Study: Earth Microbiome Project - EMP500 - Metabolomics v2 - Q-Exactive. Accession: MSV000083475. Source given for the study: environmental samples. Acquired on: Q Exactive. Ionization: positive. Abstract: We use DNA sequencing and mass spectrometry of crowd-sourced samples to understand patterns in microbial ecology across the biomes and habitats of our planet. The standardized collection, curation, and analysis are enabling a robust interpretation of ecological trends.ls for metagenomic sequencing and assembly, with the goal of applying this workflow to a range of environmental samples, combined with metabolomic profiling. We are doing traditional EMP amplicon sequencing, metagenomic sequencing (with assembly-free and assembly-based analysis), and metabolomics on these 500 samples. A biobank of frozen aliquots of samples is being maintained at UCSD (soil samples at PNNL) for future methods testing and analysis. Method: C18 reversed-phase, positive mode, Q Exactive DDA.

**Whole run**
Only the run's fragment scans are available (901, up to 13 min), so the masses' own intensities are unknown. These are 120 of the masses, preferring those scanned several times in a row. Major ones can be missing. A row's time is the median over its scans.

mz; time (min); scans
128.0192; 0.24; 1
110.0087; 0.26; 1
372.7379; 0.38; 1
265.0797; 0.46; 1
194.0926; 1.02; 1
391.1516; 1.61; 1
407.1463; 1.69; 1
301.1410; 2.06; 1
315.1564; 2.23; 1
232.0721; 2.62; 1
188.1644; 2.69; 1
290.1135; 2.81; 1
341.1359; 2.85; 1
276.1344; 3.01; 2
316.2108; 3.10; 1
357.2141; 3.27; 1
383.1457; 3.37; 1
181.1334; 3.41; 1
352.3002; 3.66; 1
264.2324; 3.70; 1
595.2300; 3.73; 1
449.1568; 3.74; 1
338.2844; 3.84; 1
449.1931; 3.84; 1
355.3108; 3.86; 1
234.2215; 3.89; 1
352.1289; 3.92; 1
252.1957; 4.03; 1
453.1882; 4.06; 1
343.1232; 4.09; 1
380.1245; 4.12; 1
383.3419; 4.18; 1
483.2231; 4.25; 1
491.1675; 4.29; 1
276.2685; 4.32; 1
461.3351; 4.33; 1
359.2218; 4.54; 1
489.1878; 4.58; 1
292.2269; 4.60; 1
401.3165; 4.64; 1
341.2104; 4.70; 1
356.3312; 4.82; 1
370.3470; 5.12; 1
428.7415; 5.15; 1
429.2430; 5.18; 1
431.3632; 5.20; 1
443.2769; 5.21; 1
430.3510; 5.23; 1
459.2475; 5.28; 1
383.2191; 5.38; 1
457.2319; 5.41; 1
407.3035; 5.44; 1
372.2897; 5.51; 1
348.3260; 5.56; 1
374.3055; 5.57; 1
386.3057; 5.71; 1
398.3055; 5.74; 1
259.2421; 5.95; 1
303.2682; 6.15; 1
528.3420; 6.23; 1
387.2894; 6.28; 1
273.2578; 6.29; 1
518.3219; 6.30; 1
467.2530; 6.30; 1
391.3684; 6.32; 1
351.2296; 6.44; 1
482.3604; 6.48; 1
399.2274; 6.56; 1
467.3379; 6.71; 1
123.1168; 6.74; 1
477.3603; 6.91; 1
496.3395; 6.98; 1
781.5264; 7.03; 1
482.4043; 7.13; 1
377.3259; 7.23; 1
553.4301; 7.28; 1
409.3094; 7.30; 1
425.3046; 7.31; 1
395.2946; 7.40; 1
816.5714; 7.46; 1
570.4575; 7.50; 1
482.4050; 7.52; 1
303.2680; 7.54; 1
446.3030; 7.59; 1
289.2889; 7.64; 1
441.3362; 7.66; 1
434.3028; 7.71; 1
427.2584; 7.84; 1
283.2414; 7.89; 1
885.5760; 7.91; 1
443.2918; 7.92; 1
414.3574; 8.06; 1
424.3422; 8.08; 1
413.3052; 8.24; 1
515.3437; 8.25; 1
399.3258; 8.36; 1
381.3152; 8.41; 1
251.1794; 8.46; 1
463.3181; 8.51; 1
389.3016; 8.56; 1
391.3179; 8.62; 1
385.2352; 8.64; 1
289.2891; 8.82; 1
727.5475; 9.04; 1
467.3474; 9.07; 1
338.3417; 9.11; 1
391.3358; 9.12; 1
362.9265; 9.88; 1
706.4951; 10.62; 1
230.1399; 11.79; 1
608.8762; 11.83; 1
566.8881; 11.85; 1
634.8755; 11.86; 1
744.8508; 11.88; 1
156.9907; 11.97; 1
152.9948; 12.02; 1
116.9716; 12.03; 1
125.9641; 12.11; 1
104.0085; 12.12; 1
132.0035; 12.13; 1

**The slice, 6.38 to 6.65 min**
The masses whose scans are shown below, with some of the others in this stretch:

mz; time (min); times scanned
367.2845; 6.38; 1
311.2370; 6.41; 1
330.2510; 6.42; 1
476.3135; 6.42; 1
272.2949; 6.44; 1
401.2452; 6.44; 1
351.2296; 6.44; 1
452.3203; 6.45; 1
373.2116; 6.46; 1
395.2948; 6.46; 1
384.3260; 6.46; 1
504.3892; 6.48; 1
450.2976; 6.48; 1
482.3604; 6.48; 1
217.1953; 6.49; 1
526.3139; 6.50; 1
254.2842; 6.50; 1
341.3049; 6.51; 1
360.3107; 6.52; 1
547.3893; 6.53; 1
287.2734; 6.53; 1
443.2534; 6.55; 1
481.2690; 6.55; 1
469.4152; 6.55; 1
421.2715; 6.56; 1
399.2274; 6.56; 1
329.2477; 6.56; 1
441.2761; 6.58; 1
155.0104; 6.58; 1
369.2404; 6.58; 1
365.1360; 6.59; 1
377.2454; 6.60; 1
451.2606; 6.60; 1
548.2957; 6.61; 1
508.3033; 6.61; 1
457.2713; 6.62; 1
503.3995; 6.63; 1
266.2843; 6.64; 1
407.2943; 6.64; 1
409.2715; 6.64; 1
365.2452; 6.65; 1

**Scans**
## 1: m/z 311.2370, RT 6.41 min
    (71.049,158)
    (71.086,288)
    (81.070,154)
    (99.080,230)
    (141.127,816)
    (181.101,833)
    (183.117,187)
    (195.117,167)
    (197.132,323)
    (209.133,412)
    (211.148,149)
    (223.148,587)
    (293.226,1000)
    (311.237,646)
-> The ion is C22H31O+.
Annotated peaks: 311.237 precursor | 293.226 C22H29+ (H2O lost) | 223.148 C17H19+ (C5H12O lost) | 211.148 C16H19+ | 209.133 C16H17+ | 197.132 C15H17+ | 195.117 C15H15+ | 183.117 C14H15+ | 181.101 C14H13+ | 141.127 C9H17O+ | 99.080 C6H11O+ | 81.070 C6H9+ | 71.086 C5H11+ | 71.049 C4H7O+

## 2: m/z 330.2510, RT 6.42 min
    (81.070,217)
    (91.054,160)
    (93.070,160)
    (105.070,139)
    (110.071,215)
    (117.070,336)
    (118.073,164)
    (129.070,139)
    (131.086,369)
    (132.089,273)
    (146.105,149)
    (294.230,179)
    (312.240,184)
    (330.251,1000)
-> Likely the lipid FA 22:5;O (C22H34O3, [M+H-H2O]+). What was isolated is the M+1 isotope of that ion.

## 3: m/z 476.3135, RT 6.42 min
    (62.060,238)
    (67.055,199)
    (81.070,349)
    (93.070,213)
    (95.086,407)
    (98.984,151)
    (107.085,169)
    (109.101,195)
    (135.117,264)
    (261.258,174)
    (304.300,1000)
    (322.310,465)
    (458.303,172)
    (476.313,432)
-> Likely formula C24H46NO6P ([M+H]+, ion C24H47NO6P+).
Annotated peaks: 476.313 precursor | 458.303 C24H45NO5P+ (H2O lost) | 322.310 C21H40NO+ | 304.300 C21H38N+ | 261.258 C19H33+ | 135.117 C10H15+ | 109.101 C8H13+ | 107.085 C8H11+ | 98.984 H4O4P+ | 95.086 C7H11+ | 93.070 C7H9+ | 81.070 C6H9+ | 67.055 C5H7+ | 62.060 C2H8NO+

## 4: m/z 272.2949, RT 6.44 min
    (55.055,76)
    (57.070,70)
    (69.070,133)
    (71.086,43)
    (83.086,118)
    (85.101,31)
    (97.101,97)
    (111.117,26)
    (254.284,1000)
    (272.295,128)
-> A weak lead: SPB 17:0;O, C17H37NO, [M+H]+.
Annotated peaks: 272.295 precursor | 254.284 C17H36N+ (H2O lost) | 97.101 C7H13+ | 83.086 C6H11+ | 71.086 C5H11+ | 69.070 C5H9+ | 57.070 C4H9+ | 55.055 C4H7+

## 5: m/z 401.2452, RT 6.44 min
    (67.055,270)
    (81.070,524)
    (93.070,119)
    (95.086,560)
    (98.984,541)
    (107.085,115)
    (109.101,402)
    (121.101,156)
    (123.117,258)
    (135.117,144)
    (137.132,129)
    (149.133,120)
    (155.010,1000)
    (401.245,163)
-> Likely formula C21H37O5P ([M+H]+, ion C21H38O5P+).
Candidates for C21H37O5P [M+H]+, with the chance of each: CCC=CCC=CCC=CCCCCCCCCOCC1COP(=O)(O)O1 (in silico) (16%) | something else (84%)
Annotated peaks: 401.245 precursor | 155.010 C3H8O5P+ | 149.133 C11H17+ | 137.132 C10H17+ | 135.117 C10H15+ | 123.117 C9H15+ | 109.101 C8H13+ | 107.085 C8H11+ | 98.984 H4O4P+ | 95.086 C7H11+ | 93.070 C7H9+ | 81.070 C6H9+ | 67.055 C5H7+

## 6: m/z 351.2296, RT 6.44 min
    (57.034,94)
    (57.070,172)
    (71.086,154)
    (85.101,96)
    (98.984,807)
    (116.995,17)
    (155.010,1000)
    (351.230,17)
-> Likely formula C17H35O5P ([M+H]+, ion C17H36O5P+).
Candidates for C17H35O5P [M+H]+, with the chance of each: CCCCCCCCCCCCCCOCC1COP(=O)(O)O1 (in silico) (8%) | CCCCCCCCCCCCCCOP1(=O)OCC(CO)O1 (in silico) (3%) | something else (89%)
Annotated peaks: 351.230 precursor | 155.010 C3H8O5P+ | 98.984 H4O4P+ | 85.101 C6H13+ | 71.086 C5H11+ | 57.070 C4H9+ | 57.034 C3H5O+

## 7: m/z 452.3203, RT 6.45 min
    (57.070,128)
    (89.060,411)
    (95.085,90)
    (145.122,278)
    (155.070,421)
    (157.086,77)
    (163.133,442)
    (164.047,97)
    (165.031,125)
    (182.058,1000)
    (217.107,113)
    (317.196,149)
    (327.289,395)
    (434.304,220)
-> Tentatively Bis[2-(2-butoxyethoxy)ethyl] hexandioate, CCCCOCCOCCOC(=O)CCCCC(=O)OCCOCCOCCCC (C22H42O8, [M+NH4]+). A better scan would help confirm this.
Candidates for C22H42O8 [M+NH4]+, with the chance of each: Bis[2-(2-butoxyethoxy)ethyl] hexandioate, CCCCOCCOCCOC(=O)CCCCC(=O)OCCOCCOCCCC (57%) | something else (43%)
Annotated peaks: 327.289 C20H39O3+ | 217.107 C10H17O5+ | 182.058 C9H10O4+• | 163.133 C8H19O3+ | 157.086 C8H13O3+ | 155.070 C8H11O3+ | 145.122 C8H17O2+ | 95.085 C7H11+ | 89.060 C4H9O2+ | 57.070 C4H9+

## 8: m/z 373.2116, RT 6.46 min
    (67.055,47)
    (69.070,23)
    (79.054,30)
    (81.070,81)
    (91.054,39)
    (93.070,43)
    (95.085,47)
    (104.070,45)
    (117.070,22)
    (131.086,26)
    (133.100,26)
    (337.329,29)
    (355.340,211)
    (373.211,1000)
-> Elutes with scan 6, and together they fit one molecule, C17H35O5P, as [M+H]+ there and [M+Na]+ here. That would make the ion C17H35NaO5P+.
Annotated peaks: 373.211 precursor | 133.100 C10H13+ | 131.086 C10H11+ | 117.070 C9H9+ | 95.085 C7H11+ | 93.070 C7H9+ | 91.054 C7H7+ | 81.070 C6H9+ | 79.054 C6H7+ | 69.070 C5H9+ | 67.055 C5H7+

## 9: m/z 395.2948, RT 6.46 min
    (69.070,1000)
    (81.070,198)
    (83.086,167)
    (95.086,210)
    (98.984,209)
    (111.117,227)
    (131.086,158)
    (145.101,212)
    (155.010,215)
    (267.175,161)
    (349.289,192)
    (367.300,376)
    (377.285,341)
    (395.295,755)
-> The ion is C27H39O2+.
Annotated peaks: 395.295 precursor | 377.285 C27H37O+ (H2O lost) | 367.300 C26H39O+ (CO lost) | 349.289 C26H37+ (CH2O2 lost) | 267.175 C19H23O+ | 145.101 C11H13+ | 131.086 C10H11+ | 111.117 C8H15+ | 95.086 C7H11+ | 83.086 C6H11+ | 81.070 C6H9+ | 69.070 C5H9+

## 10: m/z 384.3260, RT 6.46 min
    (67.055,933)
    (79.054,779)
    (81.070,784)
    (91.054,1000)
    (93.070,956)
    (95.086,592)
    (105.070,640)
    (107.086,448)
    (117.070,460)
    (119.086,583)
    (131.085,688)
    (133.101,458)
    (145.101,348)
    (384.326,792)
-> The ion is C26H42NO+.
Annotated peaks: 384.326 precursor | 145.101 C11H13+ | 133.101 C10H13+ | 131.085 C10H11+ | 119.086 C9H11+ | 117.070 C9H9+ | 107.086 C8H11+ | 105.070 C8H9+ | 95.086 C7H11+ | 93.070 C7H9+ | 91.054 C7H7+ | 81.070 C6H9+ | 79.054 C6H7+ | 67.055 C5H7+

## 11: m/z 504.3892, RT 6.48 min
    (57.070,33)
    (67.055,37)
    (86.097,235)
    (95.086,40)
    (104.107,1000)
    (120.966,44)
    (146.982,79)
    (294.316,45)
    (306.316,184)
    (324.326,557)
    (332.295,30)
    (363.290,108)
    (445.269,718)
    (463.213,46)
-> Best ion formula, uncertain: C27H54NO7+.
Annotated peaks: 324.326 C21H42NO+ | 306.316 C21H40N+ | 294.316 C20H40N+ | 104.107 C5H14NO+ | 86.097 C5H12N+

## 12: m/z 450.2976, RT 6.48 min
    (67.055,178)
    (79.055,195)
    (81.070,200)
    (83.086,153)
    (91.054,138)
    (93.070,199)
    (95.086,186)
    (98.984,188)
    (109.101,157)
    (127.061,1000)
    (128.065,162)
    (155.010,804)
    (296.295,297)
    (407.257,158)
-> Best ion formula, uncertain: C22H45NO6P+. Another ion of the same compound would help confirm this.
Annotated peaks: 407.257 C20H40O6P+ (C2H5N lost) | 296.295 C19H38NO+ | 155.010 C3H8O5P+ | 109.101 C8H13+ | 98.984 H4O4P+ | 95.086 C7H11+ | 93.070 C7H9+ | 91.054 C7H7+ | 83.086 C6H11+ | 81.070 C6H9+ | 79.055 C6H7+ | 67.055 C5H7+

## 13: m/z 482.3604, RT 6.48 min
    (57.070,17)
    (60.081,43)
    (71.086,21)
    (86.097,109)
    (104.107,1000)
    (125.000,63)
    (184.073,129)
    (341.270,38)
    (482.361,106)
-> C24H52NO6P, seen as [M+H]+: LPC O-16:0.
Annotated peaks: 482.361 precursor | 184.073 C5H15NO4P+ | 125.000 C2H6O4P+ | 104.107 C5H14NO+ | 86.097 C5H12N+ | 71.086 C5H11+ | 60.081 C3H10N+ | 57.070 C4H9+

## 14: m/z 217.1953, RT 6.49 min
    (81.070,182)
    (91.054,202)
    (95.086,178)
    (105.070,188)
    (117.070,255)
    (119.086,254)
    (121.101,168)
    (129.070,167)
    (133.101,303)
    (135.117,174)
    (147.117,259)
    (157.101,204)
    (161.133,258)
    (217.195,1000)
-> The ion is C16H25+.
Annotated peaks: 217.195 precursor | 161.133 C12H17+ (C4H8 lost) | 147.117 C11H15+ (C5H10 lost) | 135.117 C10H15+ (C6H10 lost) | 133.101 C10H13+ (C6H12 lost) | 119.086 C9H11+ (C7H14 lost) | 117.070 C9H9+ | 105.070 C8H9+ | 95.086 C7H11+ | 91.054 C7H7+ | 81.070 C6H9+

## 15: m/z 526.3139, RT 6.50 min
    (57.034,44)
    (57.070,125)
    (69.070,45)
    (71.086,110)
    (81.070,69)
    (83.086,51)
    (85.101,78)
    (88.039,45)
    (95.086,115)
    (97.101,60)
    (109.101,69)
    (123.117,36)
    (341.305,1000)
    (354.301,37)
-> The ion is C24H49NO9P+.
Annotated peaks: 341.305 C21H41O3+ | 109.101 C8H13+ | 97.101 C7H13+ | 95.086 C7H11+ | 88.039 C3H6NO2+ | 85.101 C6H13+ | 83.086 C6H11+ | 81.070 C6H9+ | 71.086 C5H11+ | 69.070 C5H9+ | 57.070 C4H9+ | 57.034 C3H5O+

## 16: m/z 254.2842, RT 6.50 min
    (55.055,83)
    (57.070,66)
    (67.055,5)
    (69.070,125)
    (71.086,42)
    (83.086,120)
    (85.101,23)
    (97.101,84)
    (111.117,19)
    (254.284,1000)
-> Elutes with scan 4, and the two masses fit one molecule, C17H37NO, as [M+H]+ there and [M+H-H2O]+ here. Without that clue: C17H35N, seen as [M+H]+. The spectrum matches 2-methyl-6-undecylpiperidine, CCCCCCCCCCCC1CCCC(C)N1 (MSI level 2). Branching and double-bond position are not determined by this spectrum.
Annotated peaks: 254.284 precursor | 111.117 C8H15+ | 97.101 C7H13+ | 85.101 C6H13+ | 83.086 C6H11+ | 71.086 C5H11+ | 69.070 C5H9+ | 57.070 C4H9+ | 55.055 C4H7+

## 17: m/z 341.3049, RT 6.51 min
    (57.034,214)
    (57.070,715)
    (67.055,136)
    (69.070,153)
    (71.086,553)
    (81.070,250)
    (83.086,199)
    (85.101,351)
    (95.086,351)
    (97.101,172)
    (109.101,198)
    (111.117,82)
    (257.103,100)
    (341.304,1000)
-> The ion is C21H41O3+. Possibly formed in the source.
Annotated peaks: 341.304 precursor | 111.117 C8H15+ | 109.101 C8H13+ | 97.101 C7H13+ | 95.086 C7H11+ | 85.101 C6H13+ | 83.086 C6H11+ | 81.070 C6H9+ | 71.086 C5H11+ | 69.070 C5H9+ | 67.055 C5H7+ | 57.070 C4H9+ | 57.034 C3H5O+

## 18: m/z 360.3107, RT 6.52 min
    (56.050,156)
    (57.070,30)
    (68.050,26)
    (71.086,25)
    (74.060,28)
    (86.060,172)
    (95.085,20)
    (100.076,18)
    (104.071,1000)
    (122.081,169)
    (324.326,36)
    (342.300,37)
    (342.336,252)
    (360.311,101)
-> The ion is C20H42NO4+.
Annotated peaks: 360.311 precursor | 122.081 C4H12NO3+ | 104.071 C4H10NO2+ | 86.060 C4H8NO+ | 56.050 C3H6N+

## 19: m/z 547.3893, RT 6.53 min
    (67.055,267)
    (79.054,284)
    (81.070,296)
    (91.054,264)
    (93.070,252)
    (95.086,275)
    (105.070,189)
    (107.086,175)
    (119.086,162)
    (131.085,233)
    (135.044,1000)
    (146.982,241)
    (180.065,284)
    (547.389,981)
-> Ranked ion formulas (unconfirmed): C35H51N2O3+, score 0.70. Top candidate: [M+H]+ of C35H50N2O3. Assuming C35H51N2O3+: assigned product ions: 180.065 C9H10NO3+, 135.044 C8H7O2+, 131.085 C10H11+, 119.086 C9H11+, 107.086 C8H11+, 105.070 C8H9+, 95.086 C7H11+, 93.070 C7H9+, 91.054 C7H7+, 81.070 C6H9+, 79.054 C6H7+, 67.055 C5H7+. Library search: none.

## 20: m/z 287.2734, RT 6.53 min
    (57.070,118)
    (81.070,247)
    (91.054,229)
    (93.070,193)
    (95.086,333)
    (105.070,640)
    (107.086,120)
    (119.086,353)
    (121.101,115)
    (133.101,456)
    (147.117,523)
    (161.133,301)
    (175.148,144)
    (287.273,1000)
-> The ion is C21H35+.
Annotated peaks: 287.273 precursor | 175.148 C13H19+ | 161.133 C12H17+ | 147.117 C11H15+ | 133.101 C10H13+ | 119.086 C9H11+ | 107.086 C8H11+ | 105.070 C8H9+ | 95.086 C7H11+ | 93.070 C7H9+ | 91.054 C7H7+ | 81.070 C6H9+ | 57.070 C4H9+

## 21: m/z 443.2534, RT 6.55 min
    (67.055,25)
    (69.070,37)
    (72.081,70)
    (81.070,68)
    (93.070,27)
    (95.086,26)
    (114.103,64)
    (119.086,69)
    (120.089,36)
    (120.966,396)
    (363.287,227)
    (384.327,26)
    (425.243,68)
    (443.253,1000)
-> The ion is C21H41NaO6P+. Possibly formed in the source.

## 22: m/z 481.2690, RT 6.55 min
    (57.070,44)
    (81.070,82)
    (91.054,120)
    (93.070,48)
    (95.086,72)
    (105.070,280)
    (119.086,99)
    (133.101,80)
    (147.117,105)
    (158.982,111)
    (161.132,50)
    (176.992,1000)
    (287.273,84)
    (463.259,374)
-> Best ion formula, uncertain: C24H43NaO6P+. Another ion of the same compound would help confirm this.
Annotated peaks: 463.259 C24H41NaO5P+ (H2O lost) | 287.273 C21H35+ | 176.992 C3H7NaO5P+ | 161.132 C12H17+ | 158.982 C3H5NaO4P+ | 147.117 C11H15+ | 133.101 C10H13+ | 119.086 C9H11+ | 105.070 C8H9+ | 95.086 C7H11+ | 93.070 C7H9+ | 91.054 C7H7+ | 81.070 C6H9+ | 57.070 C4H9+

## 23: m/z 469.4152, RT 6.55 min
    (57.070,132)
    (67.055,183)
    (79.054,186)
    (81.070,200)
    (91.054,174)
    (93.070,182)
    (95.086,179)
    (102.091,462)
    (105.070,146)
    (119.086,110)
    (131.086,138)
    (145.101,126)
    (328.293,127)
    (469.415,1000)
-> Best ion formula, uncertain: C31H53N2O+. Another ion of the same compound would help confirm this.
Annotated peaks: 469.415 precursor | 145.101 C11H13+ | 131.086 C10H11+ | 119.086 C9H11+ | 105.070 C8H9+ | 102.091 C5H12NO+ | 95.086 C7H11+ | 93.070 C7H9+ | 91.054 C7H7+ | 81.070 C6H9+ | 79.054 C6H7+ | 67.055 C5H7+ | 57.070 C4H9+

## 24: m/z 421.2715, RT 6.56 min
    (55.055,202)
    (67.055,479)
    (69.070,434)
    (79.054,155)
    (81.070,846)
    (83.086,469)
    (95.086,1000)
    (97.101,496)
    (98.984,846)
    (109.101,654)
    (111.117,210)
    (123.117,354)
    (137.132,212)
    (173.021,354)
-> Best ion formula, uncertain: C26H38NaO3+. Another ion of the same compound would help confirm this.
Annotated peaks: 173.021 C8H6NaO3+ | 137.132 C10H17+ | 123.117 C9H15+ | 111.117 C8H15+ | 109.101 C8H13+ | 97.101 C7H13+ | 95.086 C7H11+ | 83.086 C6H11+ | 81.070 C6H9+ | 79.054 C6H7+ | 69.070 C5H9+ | 67.055 C5H7+ | 55.055 C4H7+

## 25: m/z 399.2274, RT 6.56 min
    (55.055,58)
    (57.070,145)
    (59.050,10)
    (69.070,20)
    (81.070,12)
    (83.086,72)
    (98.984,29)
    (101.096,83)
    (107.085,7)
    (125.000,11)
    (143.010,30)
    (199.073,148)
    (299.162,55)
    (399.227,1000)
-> By mass alone: 107.085 C8H11+, 101.096 C6H13O+, 83.086 C6H11+, 81.070 C6H9+, 69.070 C5H9+, 59.050 C3H7O+, 57.070 C4H9+. No confident formula. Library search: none.

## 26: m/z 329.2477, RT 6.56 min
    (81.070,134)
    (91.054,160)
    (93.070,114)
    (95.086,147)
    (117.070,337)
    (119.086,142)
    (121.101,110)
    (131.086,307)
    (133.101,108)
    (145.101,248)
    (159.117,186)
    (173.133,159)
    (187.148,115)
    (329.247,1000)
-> Likely the lipid FA 22:5;O (C22H34O3, [M+H-H2O]+).
Annotated peaks: 329.247 precursor | 187.148 C14H19+ | 173.133 C13H17+ | 159.117 C12H15+ | 145.101 C11H13+ | 133.101 C10H13+ | 131.086 C10H11+ | 119.086 C9H11+ | 117.070 C9H9+ | 95.086 C7H11+ | 93.070 C7H9+ | 91.054 C7H7+ | 81.070 C6H9+

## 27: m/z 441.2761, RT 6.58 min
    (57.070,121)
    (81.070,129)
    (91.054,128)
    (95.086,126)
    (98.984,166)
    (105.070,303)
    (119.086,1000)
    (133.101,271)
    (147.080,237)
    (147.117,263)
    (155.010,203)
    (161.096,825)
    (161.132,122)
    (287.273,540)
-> By mass alone: 161.132 C12H17+, 147.117 C11H15+, 133.101 C10H13+, 119.086 C9H11+, 105.070 C8H9+, 95.086 C7H11+, 91.054 C7H7+, 81.070 C6H9+, 57.070 C4H9+. Ranked ion formulas (unconfirmed): C24H42O5P+, score 0.27. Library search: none.

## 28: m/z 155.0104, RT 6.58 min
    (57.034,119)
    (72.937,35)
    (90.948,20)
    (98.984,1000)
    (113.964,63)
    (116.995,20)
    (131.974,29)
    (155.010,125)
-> The ion is C3H8O5P+.
Annotated peaks: 155.010 precursor | 98.984 H4O4P+ (C3H4O lost) | 57.034 C3H5O+ (H3PO4 lost)

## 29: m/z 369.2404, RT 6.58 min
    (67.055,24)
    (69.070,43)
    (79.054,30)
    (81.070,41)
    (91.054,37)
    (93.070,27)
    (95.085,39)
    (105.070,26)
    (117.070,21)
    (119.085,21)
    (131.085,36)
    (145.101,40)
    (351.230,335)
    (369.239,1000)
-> Likely formula C22H34O3 ([M+Na]+, ion C22H34NaO3+).
Annotated peaks: 369.239 precursor | 351.230 C22H32NaO2+ (H2O lost) | 145.101 C11H13+ | 131.085 C10H11+ | 119.085 C9H11+ | 117.070 C9H9+ | 105.070 C8H9+ | 95.085 C7H11+ | 93.070 C7H9+ | 91.054 C7H7+ | 81.070 C6H9+ | 79.054 C6H7+ | 69.070 C5H9+ | 67.055 C5H7+

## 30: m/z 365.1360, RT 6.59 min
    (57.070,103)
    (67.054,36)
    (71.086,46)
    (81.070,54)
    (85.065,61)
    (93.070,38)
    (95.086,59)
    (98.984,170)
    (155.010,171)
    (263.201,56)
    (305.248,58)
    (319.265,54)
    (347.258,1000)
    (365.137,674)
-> The ion is C20H22NaO5+. Another ion of the same compound would help confirm this.

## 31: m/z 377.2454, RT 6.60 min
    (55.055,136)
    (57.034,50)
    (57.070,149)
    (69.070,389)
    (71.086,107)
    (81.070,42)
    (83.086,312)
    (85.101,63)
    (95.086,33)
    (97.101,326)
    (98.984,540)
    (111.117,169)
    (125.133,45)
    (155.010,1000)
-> Best ion formula, uncertain: C21H38KO3+. Another ion of the same compound would help confirm this.
Annotated peaks: 155.010 C5H8KO3+ | 125.133 C9H17+ | 111.117 C8H15+ | 98.984 C2H4KO2+ | 97.101 C7H13+ | 85.101 C6H13+ | 83.086 C6H11+ | 81.070 C6H9+ | 71.086 C5H11+ | 69.070 C5H9+ | 57.070 C4H9+ | 57.034 C3H5O+ | 55.055 C4H7+

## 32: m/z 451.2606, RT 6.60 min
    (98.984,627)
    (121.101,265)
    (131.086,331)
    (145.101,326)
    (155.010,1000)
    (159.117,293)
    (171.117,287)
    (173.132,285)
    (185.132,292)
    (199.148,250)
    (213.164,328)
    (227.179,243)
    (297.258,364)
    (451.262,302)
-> By mass alone: 173.132 C13H17+, 171.117 C13H15+, 159.117 C12H15+, 145.101 C11H13+, 131.086 C10H11+. Ranked ion formulas (unconfirmed): C25H40O5P+, score 0.32. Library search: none.

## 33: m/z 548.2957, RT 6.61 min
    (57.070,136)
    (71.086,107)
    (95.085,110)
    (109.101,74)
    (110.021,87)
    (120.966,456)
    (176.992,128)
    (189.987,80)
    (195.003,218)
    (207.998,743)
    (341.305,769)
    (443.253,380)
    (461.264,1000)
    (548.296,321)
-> A weak lead: LPS 18:0, C24H48NO9P, [M+Na]+.
Annotated peaks: 548.296 precursor | 461.264 C21H43NaO7P+ (C3H5NO2 lost) | 443.253 C21H41NaO6P+ | 341.305 C21H41O3+ | 207.998 C3H8NNaO6P+ | 195.003 C3H9NaO6P+ | 189.987 C3H6NNaO5P+ | 176.992 C3H7NaO5P+ | 110.021 C3H5NNaO2+ | 109.101 C8H13+ | 95.085 C7H11+ | 71.086 C5H11+ | 57.070 C4H9+

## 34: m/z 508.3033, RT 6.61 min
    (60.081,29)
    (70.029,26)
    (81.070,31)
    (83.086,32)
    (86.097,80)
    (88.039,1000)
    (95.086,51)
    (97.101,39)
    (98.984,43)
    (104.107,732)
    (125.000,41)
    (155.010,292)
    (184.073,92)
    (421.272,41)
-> Best ion formula, uncertain: C24H47NO8P+.
Annotated peaks: 421.272 C21H42O6P+ (C3H5NO2 lost) | 184.073 C5H15NO4P+ | 155.010 C3H8O5P+ | 125.000 C2H6O4P+ | 104.107 C5H14NO+ | 98.984 H4O4P+ | 95.086 C7H11+ | 88.039 C3H6NO2+ | 86.097 C5H12N+

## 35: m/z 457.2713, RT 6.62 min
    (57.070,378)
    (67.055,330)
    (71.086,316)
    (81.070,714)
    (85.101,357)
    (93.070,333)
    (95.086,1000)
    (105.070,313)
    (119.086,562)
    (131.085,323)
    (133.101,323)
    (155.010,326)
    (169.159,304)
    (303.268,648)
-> Ranked ion formulas (unconfirmed): C24H42O6P+, score 0.81. Top candidate: [M+H]+ of C24H41O6P. Assuming C24H42O6P+: fragment formulas: 303.268 C21H35O+, 169.159 C11H21O+, 155.010 C3H8O5P+, 133.101 C10H13+, 131.085 C10H11+, 119.086 C9H11+, 105.070 C8H9+, 95.086 C7H11+, 93.070 C7H9+, 85.101 C6H13+, 81.070 C6H9+, 71.086 C5H11+, 67.055 C5H7+, 57.070 C4H9+. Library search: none.

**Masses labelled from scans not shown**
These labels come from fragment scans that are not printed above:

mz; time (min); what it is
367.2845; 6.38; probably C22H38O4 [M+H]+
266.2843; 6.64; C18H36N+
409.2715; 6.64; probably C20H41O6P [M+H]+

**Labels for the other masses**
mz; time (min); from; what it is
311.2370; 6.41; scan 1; C22H31O+
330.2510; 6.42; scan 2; perhaps an isotope peak of C22H33O2+
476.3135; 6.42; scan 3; probably C24H46NO6P [M+H]+
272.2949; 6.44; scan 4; tentatively SPB 17:0;O, C17H37NO [M+H]+
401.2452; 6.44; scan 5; probably C21H37O5P [M+H]+
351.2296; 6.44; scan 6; probably C17H35O5P [M+H]+
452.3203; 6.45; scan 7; tentatively Bis[2-(2-butoxyethoxy)ethyl] hexandioate, C22H42O8 [M+NH4]+, usually a lab contaminant
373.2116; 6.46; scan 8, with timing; probably [M+Na]+ of the molecule that gives 351.2296 (C17H35O5P)
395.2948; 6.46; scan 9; C27H39O2+
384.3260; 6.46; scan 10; C26H42NO+
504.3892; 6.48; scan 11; tentatively C27H54NO7+
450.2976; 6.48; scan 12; tentatively C22H45NO6P+
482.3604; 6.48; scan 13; putatively LPC O-16:0, C24H52NO6P [M+H]+
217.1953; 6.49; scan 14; C16H25+
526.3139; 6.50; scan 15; C24H49NO9P+
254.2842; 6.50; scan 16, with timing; putatively 2-methyl-6-undecylpiperidine or an isomer, C17H35N [M+H]+, though it may just be [M+H-H2O]+ of the molecule that gives 272.2949 (tentatively SPB 17:0;O)
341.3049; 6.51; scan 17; C21H41O3+
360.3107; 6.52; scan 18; C20H42NO4+
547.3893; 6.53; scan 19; unknown
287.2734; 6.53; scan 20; C21H35+
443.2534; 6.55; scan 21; probably C21H41NaO6P+
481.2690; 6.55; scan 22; tentatively C24H43NaO6P+
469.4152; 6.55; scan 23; tentatively C31H53N2O+
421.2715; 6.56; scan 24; tentatively C26H38NaO3+
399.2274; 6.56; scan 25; unknown
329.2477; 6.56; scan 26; likely FA 22:5;O, C22H34O3 [M+H-H2O]+
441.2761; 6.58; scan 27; unknown
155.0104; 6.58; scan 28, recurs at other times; C3H8O5P+ (perhaps background, or a peak's tail)
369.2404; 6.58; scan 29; probably C22H34O3 [M+Na]+
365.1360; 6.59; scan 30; probably C20H22NaO5+
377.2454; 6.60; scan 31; tentatively C21H38KO3+
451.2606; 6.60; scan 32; unknown
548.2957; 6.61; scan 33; tentatively LPS 18:0, C24H48NO9P [M+Na]+
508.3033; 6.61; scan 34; tentatively C24H47NO8P+
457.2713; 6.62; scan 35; unknown
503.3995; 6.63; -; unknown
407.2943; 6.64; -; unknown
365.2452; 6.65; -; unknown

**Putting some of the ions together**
- At 6.44 min, 2 masses probably come from one molecule, C17H35O5P: 351.2296 [M+H]+ and 373.2116 [M+Na]+.